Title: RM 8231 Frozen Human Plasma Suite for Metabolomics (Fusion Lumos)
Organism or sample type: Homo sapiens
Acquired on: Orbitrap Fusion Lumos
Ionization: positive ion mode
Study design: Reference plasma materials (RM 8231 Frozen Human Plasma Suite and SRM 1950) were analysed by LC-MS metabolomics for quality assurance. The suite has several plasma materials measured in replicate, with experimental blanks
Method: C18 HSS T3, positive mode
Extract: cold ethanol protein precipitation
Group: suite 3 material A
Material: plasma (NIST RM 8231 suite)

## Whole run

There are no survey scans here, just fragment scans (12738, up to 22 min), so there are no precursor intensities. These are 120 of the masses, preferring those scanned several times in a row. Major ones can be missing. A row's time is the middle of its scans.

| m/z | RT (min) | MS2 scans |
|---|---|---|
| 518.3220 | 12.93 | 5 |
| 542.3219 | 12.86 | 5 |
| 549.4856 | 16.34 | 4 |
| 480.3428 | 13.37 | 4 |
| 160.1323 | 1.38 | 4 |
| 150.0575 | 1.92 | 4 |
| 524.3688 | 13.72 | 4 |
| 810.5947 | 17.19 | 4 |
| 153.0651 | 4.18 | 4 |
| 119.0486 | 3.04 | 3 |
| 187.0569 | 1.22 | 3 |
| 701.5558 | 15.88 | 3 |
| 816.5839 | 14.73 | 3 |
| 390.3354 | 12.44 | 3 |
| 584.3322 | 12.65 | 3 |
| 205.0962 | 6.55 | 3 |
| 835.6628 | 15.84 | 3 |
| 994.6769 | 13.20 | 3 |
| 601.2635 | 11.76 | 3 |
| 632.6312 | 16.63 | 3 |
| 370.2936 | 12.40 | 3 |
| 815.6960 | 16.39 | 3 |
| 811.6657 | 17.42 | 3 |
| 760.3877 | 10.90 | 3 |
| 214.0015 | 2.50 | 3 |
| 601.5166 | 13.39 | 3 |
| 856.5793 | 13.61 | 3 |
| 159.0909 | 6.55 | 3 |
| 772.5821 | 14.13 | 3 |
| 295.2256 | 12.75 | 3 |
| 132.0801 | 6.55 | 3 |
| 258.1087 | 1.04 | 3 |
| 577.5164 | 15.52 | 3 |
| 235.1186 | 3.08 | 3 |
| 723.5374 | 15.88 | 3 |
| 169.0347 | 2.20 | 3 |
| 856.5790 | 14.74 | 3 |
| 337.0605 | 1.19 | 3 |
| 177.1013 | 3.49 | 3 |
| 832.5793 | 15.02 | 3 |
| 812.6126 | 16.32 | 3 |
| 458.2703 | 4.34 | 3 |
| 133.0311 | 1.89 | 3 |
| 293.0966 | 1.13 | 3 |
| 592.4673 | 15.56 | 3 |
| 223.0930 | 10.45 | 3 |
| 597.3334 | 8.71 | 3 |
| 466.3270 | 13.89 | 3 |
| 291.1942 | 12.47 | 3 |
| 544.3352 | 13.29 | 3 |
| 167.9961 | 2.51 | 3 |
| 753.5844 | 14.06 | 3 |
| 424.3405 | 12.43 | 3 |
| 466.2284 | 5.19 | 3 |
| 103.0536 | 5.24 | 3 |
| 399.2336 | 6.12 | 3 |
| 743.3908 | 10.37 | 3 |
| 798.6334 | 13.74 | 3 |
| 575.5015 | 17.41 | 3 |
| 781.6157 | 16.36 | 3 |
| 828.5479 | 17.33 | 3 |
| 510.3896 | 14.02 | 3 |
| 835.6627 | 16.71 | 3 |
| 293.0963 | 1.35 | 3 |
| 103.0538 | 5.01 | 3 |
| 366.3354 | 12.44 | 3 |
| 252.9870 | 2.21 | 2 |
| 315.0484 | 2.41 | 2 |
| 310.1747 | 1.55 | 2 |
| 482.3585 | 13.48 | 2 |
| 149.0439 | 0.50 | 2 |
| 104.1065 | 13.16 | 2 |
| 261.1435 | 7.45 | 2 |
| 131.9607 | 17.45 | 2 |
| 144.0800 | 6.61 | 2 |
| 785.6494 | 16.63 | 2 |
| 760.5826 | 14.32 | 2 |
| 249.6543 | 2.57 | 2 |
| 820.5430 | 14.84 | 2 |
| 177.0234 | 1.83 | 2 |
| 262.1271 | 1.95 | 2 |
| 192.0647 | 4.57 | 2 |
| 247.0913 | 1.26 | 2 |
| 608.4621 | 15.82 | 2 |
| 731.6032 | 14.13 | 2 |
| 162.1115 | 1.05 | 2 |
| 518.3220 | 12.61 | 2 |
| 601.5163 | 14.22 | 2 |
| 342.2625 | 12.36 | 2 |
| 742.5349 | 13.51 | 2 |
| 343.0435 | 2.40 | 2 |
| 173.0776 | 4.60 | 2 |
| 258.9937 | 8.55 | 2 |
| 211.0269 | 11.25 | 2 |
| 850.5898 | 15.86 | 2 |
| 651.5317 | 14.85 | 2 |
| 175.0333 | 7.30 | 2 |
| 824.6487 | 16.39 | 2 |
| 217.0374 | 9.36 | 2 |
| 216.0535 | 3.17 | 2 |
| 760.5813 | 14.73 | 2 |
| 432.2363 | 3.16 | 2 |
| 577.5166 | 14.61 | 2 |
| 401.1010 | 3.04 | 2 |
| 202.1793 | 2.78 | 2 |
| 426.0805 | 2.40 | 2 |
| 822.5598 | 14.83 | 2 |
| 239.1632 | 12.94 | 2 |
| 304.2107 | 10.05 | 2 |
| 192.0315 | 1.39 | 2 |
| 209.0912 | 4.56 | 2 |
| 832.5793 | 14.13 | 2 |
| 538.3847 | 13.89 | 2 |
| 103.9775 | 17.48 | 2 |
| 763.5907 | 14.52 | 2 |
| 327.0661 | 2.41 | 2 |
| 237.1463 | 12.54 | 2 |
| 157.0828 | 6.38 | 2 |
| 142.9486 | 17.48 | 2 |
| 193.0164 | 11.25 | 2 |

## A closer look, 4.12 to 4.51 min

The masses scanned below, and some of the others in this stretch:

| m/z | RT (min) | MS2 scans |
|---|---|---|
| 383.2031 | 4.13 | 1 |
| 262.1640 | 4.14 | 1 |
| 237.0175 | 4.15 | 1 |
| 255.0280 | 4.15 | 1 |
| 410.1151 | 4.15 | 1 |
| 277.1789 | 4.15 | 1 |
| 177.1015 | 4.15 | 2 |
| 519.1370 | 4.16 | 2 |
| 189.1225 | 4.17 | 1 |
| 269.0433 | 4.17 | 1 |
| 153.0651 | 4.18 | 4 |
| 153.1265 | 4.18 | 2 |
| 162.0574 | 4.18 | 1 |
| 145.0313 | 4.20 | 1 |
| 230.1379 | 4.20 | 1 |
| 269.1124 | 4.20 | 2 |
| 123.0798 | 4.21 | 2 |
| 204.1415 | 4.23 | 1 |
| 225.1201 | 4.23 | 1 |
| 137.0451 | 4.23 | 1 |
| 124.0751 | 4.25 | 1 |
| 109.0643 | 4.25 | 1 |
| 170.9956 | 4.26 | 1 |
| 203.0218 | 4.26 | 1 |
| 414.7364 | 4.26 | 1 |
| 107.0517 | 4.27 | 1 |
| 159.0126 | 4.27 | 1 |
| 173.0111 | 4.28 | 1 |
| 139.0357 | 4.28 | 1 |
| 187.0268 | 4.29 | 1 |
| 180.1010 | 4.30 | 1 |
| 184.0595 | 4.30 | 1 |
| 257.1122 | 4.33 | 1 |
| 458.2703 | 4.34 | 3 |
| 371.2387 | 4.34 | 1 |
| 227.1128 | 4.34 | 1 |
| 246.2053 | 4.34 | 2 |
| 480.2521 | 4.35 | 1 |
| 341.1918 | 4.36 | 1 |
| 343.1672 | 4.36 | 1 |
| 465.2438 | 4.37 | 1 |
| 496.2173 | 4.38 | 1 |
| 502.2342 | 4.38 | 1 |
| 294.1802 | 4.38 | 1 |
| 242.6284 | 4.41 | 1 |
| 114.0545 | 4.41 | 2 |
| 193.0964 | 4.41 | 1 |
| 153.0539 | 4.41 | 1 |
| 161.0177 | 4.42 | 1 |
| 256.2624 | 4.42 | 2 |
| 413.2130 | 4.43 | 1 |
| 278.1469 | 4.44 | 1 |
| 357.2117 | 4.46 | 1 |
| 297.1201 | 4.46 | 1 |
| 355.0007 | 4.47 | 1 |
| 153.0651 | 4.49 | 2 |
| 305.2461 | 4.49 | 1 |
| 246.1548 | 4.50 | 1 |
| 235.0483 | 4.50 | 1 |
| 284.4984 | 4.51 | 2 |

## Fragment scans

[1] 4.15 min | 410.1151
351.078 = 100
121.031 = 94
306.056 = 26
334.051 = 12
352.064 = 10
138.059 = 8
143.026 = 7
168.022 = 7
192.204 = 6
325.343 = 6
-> Ranked ion formulas (unconfirmed): C21H20N3O4S+, score 0.85. If right, neutral C21H19N3O4S, [M+H]+. If C21H20N3O4S+: assigned ions: 351.078 C19H15N2O3S+, 334.051 C19H12NO3S+, 306.056 C18H12NO2S+, 168.022 C6H6N3OS+, 143.026 C5H7N2OS+, 121.031 C4H9O2S+. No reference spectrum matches.

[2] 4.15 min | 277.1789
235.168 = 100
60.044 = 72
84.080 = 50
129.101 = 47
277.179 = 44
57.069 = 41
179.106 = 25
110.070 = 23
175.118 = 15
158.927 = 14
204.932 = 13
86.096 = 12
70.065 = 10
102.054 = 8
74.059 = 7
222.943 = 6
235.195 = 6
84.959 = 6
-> Losses from the precursor: C2H2O to 235.168. Low-mass fragments fit 129.101 C6H13N2O+, 86.096 C5H12N+, 84.080 C5H10N+, 74.059 C3H8NO+, 70.065 C4H8N+, 60.044 C2H6NO+, 57.069 C4H9+. Commonly read as 84.080 (lysine or pipecolate immonium), though other structures fit. No confident formula. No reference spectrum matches.

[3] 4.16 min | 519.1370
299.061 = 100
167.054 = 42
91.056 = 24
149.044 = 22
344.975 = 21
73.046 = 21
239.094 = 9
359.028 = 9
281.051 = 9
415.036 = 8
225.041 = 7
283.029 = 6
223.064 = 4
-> Reads as siloxane background ion.

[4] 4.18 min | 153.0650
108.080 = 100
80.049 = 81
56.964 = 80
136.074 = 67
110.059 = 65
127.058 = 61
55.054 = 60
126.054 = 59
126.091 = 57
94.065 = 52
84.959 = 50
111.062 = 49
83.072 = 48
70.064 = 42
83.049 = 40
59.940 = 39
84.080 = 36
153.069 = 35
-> Ion C7H9N2O2+, likely [M+H]+ of C7H8N2O2; structure open.
Assigned peaks:
- 126.054: C6H8NO2+ loss of HCN
- 110.059: C6H8NO+ loss of HNCO
- 94.065: C6H8N+ loss of CHNO2
- 83.049: C5H7O+ loss of C2H2N2O
- 80.049: C5H6N+ loss of C2H3NO2
- 70.064: C4H8N+ loss of C3HNO2
- 55.054: C4H7+ loss of C3H2N2O2
Chance of each structure for C7H8N2O2 [M+H]+:
- N1-Methyl-2-pyridone-5-carboxamide, Cn1cc(C(N)=O)ccc1=O: 0.11
- something else: 0.89

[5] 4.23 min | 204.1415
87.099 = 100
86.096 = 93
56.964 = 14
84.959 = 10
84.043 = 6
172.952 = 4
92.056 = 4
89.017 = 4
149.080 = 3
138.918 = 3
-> Tentative composition C9H19N2O3+. The selected precursor is its M+1 isotope peak.

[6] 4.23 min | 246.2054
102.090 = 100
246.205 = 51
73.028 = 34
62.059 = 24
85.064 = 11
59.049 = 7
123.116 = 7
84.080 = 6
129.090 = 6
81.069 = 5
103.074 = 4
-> Likely CC1(C)CC(OCCO)CC(C)(C)N1CCO (C13H27NO3, [M+H]+).
Assigned peaks:
- 246.205: C13H28NO3+ (precursor)
- 129.090: C7H13O2+
- 123.116: C9H15+
- 102.090: C5H12NO+
- 85.064: C5H9O+
- 84.080: C5H10N+ tetrahydropyridinium (piperidine type)
- 81.069: C6H9+
- 73.028: C3H5O2+
- 62.059: C2H8NO+
- 59.049: C3H7O+
Chance of each structure for C13H27NO3 [M+H]+:
- CC1(C)CC(OCCO)CC(C)(C)N1CCO: 0.72
- 1,3-bis(2-hydroxyethyl)-2,2,6,6-tetramethylpiperidin-4-ol, CC1(C)CC(O)C(CCO)C(C)(C)N1CCO: 0.03
- something else: 0.25

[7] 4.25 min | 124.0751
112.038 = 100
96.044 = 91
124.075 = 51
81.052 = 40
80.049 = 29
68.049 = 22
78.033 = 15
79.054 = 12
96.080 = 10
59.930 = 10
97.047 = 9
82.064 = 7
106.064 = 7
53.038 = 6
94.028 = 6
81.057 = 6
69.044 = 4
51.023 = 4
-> Ion C7H10NO+, likely [M+H]+ of C7H9NO; structure open.
Assigned peaks:
- 124.075: C7H10NO+ (precursor)
- 106.064: C7H8N+ loss of H2O
- 96.080: C6H10N+ loss of CO
- 96.044: C5H6NO+ loss of C2H4
- 94.028: C5H4NO+ loss of C2H6
- 82.064: C5H8N+ loss of C2H2O
- 80.049: C5H6N+ loss of C2H4O
- 79.054: C6H7+ loss of CH3NO
- 78.033: C5H4N+ loss of C2H6O
- 68.049: C4H6N+ loss of C3H4O
- 53.038: C4H5+ loss of C3H5NO
- 51.023: C4H3+ loss of C3H7NO

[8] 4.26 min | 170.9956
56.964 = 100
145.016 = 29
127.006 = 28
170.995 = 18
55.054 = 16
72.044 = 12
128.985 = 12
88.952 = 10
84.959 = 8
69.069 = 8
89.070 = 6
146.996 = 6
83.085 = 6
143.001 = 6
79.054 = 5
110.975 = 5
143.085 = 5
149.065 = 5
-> Probably not a sample metabolite as such: calcium adduct ion, CaC5H7O4+.

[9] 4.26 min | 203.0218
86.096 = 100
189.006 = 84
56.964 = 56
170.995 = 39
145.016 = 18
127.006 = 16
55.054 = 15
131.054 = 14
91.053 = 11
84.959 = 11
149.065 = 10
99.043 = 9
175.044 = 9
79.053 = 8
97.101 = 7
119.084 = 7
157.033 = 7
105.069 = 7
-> Losses from the precursor: CH4O to 170.995, C6H10O4 to 56.964. Low-mass fragments fit 99.043 C5H7O2+, 55.054 C4H7+. No confident formula. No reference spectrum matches.

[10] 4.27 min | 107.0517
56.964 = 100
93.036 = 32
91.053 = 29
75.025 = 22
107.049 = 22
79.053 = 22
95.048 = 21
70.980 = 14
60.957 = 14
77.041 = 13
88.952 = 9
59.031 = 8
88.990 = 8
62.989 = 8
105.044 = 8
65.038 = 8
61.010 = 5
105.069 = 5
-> Tentative composition C4H11OS+. This spectrum alone may not be enough to confirm it. Some main peaks are unassigned, so the spectrum may be mixed.

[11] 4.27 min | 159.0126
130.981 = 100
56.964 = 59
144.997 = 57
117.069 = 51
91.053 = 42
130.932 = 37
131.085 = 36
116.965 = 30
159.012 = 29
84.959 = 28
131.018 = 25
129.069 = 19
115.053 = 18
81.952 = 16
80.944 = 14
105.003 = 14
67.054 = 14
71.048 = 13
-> Losses from the precursor: CO to 131.018, C2H4 to 130.981, C3H6 to 116.965. Low-mass fragments fit 67.054 C5H7+. No confident formula. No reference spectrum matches.

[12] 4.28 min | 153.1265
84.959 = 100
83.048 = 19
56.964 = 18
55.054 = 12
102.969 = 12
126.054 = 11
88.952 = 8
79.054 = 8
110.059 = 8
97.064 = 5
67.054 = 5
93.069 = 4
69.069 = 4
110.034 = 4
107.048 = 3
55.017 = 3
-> Ion C10H17O+, likely [M+H]+ of C10H16O; structure open. Some main peaks are unassigned, so the spectrum may be mixed.

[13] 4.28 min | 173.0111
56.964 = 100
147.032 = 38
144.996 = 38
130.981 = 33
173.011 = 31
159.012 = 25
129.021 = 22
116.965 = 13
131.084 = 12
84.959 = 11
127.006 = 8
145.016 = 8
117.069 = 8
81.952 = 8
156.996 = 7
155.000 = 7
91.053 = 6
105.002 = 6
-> Probably not a sample metabolite as such: magnesium adduct ion, MgC5H9O3S+.

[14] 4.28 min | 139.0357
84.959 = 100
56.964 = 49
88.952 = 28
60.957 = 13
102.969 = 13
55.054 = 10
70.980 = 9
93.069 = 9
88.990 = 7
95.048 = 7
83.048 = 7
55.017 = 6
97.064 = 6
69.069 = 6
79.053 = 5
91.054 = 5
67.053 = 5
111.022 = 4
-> Low-mass fragments fit 83.048 C5H7O+, 55.054 C4H7+, 55.017 C3H3O+. No confident formula. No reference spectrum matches.

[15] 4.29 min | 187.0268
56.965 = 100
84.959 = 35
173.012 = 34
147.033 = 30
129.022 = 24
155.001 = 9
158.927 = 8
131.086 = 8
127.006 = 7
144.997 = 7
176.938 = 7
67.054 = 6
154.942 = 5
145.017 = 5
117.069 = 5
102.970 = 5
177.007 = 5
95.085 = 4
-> Low-mass fragments fit 67.054 C5H7+. No confident formula. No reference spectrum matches.

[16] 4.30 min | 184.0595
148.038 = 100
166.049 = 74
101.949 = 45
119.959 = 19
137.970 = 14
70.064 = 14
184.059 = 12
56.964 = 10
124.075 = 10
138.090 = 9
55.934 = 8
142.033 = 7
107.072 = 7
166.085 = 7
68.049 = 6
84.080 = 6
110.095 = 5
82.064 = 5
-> Ion C8H10NO4+, likely [M+H]+ of C8H9NO4; structure open.
Assigned peaks:
- 184.059: C8H10NO4+ (precursor)
- 166.049: C8H8NO3+ loss of H2O
- 148.038: C8H6NO2+ loss of 2 H2O
- 84.080: C5H10N+ loss of C3O4
- 82.064: C5H8N+
- 70.064: C4H8N+
- 68.049: C4H6N+
Chance of each structure for C8H9NO4 [M+H]+:
- 3-hydroxy-4,5-bis(hydroxymethyl)pyridine-2-carbaldehyde, O=Cc1ncc(CO)c(CO)c1O: 0.06
- 5-Pyridoxic acid, Cc1ncc(C(=O)O)c(CO)c1O: 0.04
- something else: 0.90

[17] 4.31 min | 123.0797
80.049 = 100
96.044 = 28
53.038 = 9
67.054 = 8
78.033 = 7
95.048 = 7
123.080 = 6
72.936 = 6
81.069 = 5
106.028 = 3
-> Tentative composition C8H11O+. Another ion of the same compound would help confirm this. Some main peaks are unassigned, so the spectrum may be mixed.

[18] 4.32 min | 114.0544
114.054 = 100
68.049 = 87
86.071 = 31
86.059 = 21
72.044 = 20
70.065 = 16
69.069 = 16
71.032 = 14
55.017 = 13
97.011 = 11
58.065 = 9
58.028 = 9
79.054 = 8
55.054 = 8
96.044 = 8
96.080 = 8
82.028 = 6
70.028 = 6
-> Ion C5H8NO2+, likely [M+H]+ of C5H7NO2; structure open.
Assigned peaks:
- 114.054: C5H8NO2+ (precursor)
- 96.044: C5H6NO+ loss of H2O
- 86.059: C4H8NO+ loss of CO
- 82.028: C4H4NO+ loss of CH4O
- 72.044: C3H6NO+ loss of C2H2O
- 70.065: C4H8N+ loss of CO2
- 70.028: C3H4NO+ loss of C2H4O
- 68.049: C4H6N+ loss of CH2O2
- 58.065: C3H8N+ loss of C2O2
- 58.028: C2H4NO+ loss of C3H4O
- 55.054: C4H7+ loss of CHNO2
- 55.017: C3H3O+ loss of C2H5NO

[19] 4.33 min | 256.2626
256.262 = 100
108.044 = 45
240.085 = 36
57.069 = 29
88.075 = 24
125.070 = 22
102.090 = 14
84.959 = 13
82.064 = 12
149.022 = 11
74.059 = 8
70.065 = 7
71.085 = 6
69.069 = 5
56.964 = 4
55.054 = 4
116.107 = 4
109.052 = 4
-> [M+H]+ of C16H33NO; a weak lead is Palmitamide, CCCCCCCCCCCCCCCC(N)=O or something close to it.

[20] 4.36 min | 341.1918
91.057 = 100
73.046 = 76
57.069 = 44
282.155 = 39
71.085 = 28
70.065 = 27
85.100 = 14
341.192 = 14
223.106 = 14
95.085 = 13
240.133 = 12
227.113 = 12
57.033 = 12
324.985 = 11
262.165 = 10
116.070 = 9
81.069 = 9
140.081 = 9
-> Low-mass fragments fit 140.081 C6H10N3O+, 116.070 C5H10NO2+, 95.085 C7H11+, 85.100 C6H13+, 81.069 C6H9+, 71.085 C5H11+, 70.065 C4H8N+, 57.069 C4H9+, 57.033 C3H5O+. Commonly read as 70.065 (proline immonium), though other structures fit. No confident formula. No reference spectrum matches.

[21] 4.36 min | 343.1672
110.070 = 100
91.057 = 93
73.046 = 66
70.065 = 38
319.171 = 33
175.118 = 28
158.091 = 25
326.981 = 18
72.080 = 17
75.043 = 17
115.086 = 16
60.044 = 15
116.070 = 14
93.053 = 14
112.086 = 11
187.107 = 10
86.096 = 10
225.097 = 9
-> Low-mass fragments fit 158.091 C6H12N3O2+, 116.070 C5H10NO2+, 115.086 C5H11N2O+, 112.086 C5H10N3+, 110.070 C5H8N3+, 86.096 C5H12N+, 75.043 C3H7O2+, 72.080 C4H10N+, 70.065 C4H8N+, 60.044 C2H6NO+. Commonly read as 110.070 (histidine immonium), 70.065 (proline immonium), though other structures fit. No confident formula. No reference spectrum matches.

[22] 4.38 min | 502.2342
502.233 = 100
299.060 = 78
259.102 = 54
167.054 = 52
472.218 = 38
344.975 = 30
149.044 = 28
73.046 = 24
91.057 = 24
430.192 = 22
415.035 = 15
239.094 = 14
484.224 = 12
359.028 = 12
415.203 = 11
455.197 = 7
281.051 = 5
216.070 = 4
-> Reads as siloxane background ion.

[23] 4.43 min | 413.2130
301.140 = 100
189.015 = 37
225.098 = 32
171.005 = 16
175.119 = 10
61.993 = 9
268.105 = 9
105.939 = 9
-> Ion C17H29N6O6+, likely [M+H]+ of C17H28N6O6; structure open. Likely class: Polypeptides. This scan alone may not settle the call.
Assigned peaks:
- 301.140: C16H19N3O3+•
- 225.098: C11H15NO4+•
Chance of each structure for C17H28N6O6 [M+H]+:
- CC(C)CC(NC(=O)C(Cc1cnc[nH]1)NC(=O)C(N)CO)C(=O)NCC(=O)O (in silico): 0.06
- CCC(C)C(NC(=O)C(Cc1cnc[nH]1)NC(=O)C(N)CO)C(=O)NCC(=O)O (in silico): 0.04
- something else: 0.90

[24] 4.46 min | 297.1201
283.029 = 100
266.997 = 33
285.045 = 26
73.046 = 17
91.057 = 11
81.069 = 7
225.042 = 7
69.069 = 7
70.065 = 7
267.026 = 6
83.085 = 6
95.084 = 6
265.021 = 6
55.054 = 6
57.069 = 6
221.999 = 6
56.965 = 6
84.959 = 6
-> Low-mass fragments fit 83.085 C6H11+, 81.069 C6H9+, 70.065 C4H8N+, 69.069 C5H9+, 57.069 C4H9+, 55.054 C4H7+. No confident formula. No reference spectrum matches.

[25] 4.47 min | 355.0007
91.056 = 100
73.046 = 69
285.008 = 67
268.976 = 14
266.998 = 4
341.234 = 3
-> Reads as siloxane background ion.

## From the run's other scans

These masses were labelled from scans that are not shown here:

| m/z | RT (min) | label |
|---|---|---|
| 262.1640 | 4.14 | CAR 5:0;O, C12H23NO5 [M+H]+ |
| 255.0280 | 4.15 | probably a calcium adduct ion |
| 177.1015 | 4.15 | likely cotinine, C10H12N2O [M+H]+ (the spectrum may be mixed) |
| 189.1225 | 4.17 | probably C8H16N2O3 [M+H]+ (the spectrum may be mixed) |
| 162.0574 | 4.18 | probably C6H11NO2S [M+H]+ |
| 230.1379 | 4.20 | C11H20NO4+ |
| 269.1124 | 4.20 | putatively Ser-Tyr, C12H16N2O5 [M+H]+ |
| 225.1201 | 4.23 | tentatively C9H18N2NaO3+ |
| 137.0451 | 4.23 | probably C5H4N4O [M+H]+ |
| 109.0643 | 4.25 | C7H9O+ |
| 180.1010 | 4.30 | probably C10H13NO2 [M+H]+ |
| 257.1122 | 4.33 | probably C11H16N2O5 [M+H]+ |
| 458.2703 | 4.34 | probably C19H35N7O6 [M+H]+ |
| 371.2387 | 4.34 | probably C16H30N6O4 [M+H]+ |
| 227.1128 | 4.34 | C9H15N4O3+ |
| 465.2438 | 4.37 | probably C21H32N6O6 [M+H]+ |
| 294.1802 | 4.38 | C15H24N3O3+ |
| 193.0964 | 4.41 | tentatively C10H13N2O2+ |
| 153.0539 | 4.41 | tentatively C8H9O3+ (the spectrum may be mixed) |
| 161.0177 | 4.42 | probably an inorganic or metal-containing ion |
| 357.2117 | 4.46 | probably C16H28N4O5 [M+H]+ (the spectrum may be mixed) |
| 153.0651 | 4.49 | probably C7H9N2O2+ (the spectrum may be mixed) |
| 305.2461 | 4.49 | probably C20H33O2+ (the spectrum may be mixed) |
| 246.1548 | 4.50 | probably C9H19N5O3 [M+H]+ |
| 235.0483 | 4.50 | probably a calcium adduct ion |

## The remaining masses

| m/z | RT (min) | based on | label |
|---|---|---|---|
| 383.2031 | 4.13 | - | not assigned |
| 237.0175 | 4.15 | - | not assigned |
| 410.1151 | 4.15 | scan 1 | not assigned |
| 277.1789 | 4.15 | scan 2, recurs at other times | not assigned (perhaps background, or a peak's tail) |
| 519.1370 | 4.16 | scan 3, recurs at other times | probably a siloxane background ion (perhaps background, or a peak's tail) |
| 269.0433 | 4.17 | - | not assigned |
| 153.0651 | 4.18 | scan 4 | probably C7H8N2O2 [M+H]+ |
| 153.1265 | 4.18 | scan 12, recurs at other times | probably C10H16O [M+H]+ (the spectrum may be mixed) (perhaps background, or a peak's tail) |
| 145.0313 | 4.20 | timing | probably [M+H-NH3]+ of the molecule that gives 162.0574 (C6H11NO2S) |
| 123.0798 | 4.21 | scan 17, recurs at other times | tentatively C8H11O+ (the spectrum may be mixed) (perhaps background, or a peak's tail) |
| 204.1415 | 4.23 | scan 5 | perhaps an isotope peak of C9H19N2O3+ |
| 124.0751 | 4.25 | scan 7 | probably C7H9NO [M+H]+ |
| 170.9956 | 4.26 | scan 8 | probably a calcium adduct ion |
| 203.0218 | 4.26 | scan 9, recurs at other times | not assigned (perhaps background, or a peak's tail) |
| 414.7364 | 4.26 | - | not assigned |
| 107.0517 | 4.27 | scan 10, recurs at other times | tentatively C4H11OS+ (the spectrum may be mixed) (perhaps background, or a peak's tail) |
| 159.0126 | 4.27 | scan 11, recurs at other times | not assigned (perhaps background, or a peak's tail) |
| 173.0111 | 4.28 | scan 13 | probably a magnesium adduct ion |
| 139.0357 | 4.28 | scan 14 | not assigned |
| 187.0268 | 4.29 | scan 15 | not assigned |
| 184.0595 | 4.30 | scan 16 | probably C8H9NO4 [M+H]+ |
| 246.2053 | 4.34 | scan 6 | likely CC1(C)CC(OCCO)CC(C)(C)N1CCO, C13H27NO3 [M+H]+, usually a lab contaminant |
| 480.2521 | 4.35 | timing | probably [M+Na]+ of the molecule that gives 458.2703 (C19H35N7O6) |
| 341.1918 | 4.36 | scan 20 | not assigned |
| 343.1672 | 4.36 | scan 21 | not assigned |
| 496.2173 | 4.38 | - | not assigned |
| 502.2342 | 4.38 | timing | probably [M+2Na-H]+ of the molecule that gives 458.2703 (C19H35N7O6) |
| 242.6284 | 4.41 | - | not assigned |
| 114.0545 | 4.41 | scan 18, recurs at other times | probably C5H7NO2 [M+H]+ (perhaps background, or a peak's tail) |
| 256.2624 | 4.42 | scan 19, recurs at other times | tentatively Palmitamide or an isomer, C16H33NO [M+H]+, usually a lab contaminant (perhaps background, or a peak's tail) |
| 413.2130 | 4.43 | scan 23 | probably C17H28N6O6 [M+H]+ |
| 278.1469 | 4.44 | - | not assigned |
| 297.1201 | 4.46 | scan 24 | not assigned |
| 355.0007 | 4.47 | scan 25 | probably a siloxane background ion |
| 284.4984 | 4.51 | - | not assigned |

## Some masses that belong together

- At 4.18 min, 2 masses probably come from one molecule, C6H11NO2S: 162.0574 [M+H]+ and 145.0313 [M+H-NH3]+.
- At 4.34 min, 3 masses probably come from one molecule, C19H35N7O6: 458.2703 [M+H]+, 480.2521 [M+Na]+ and 502.2342 [M+2Na-H]+.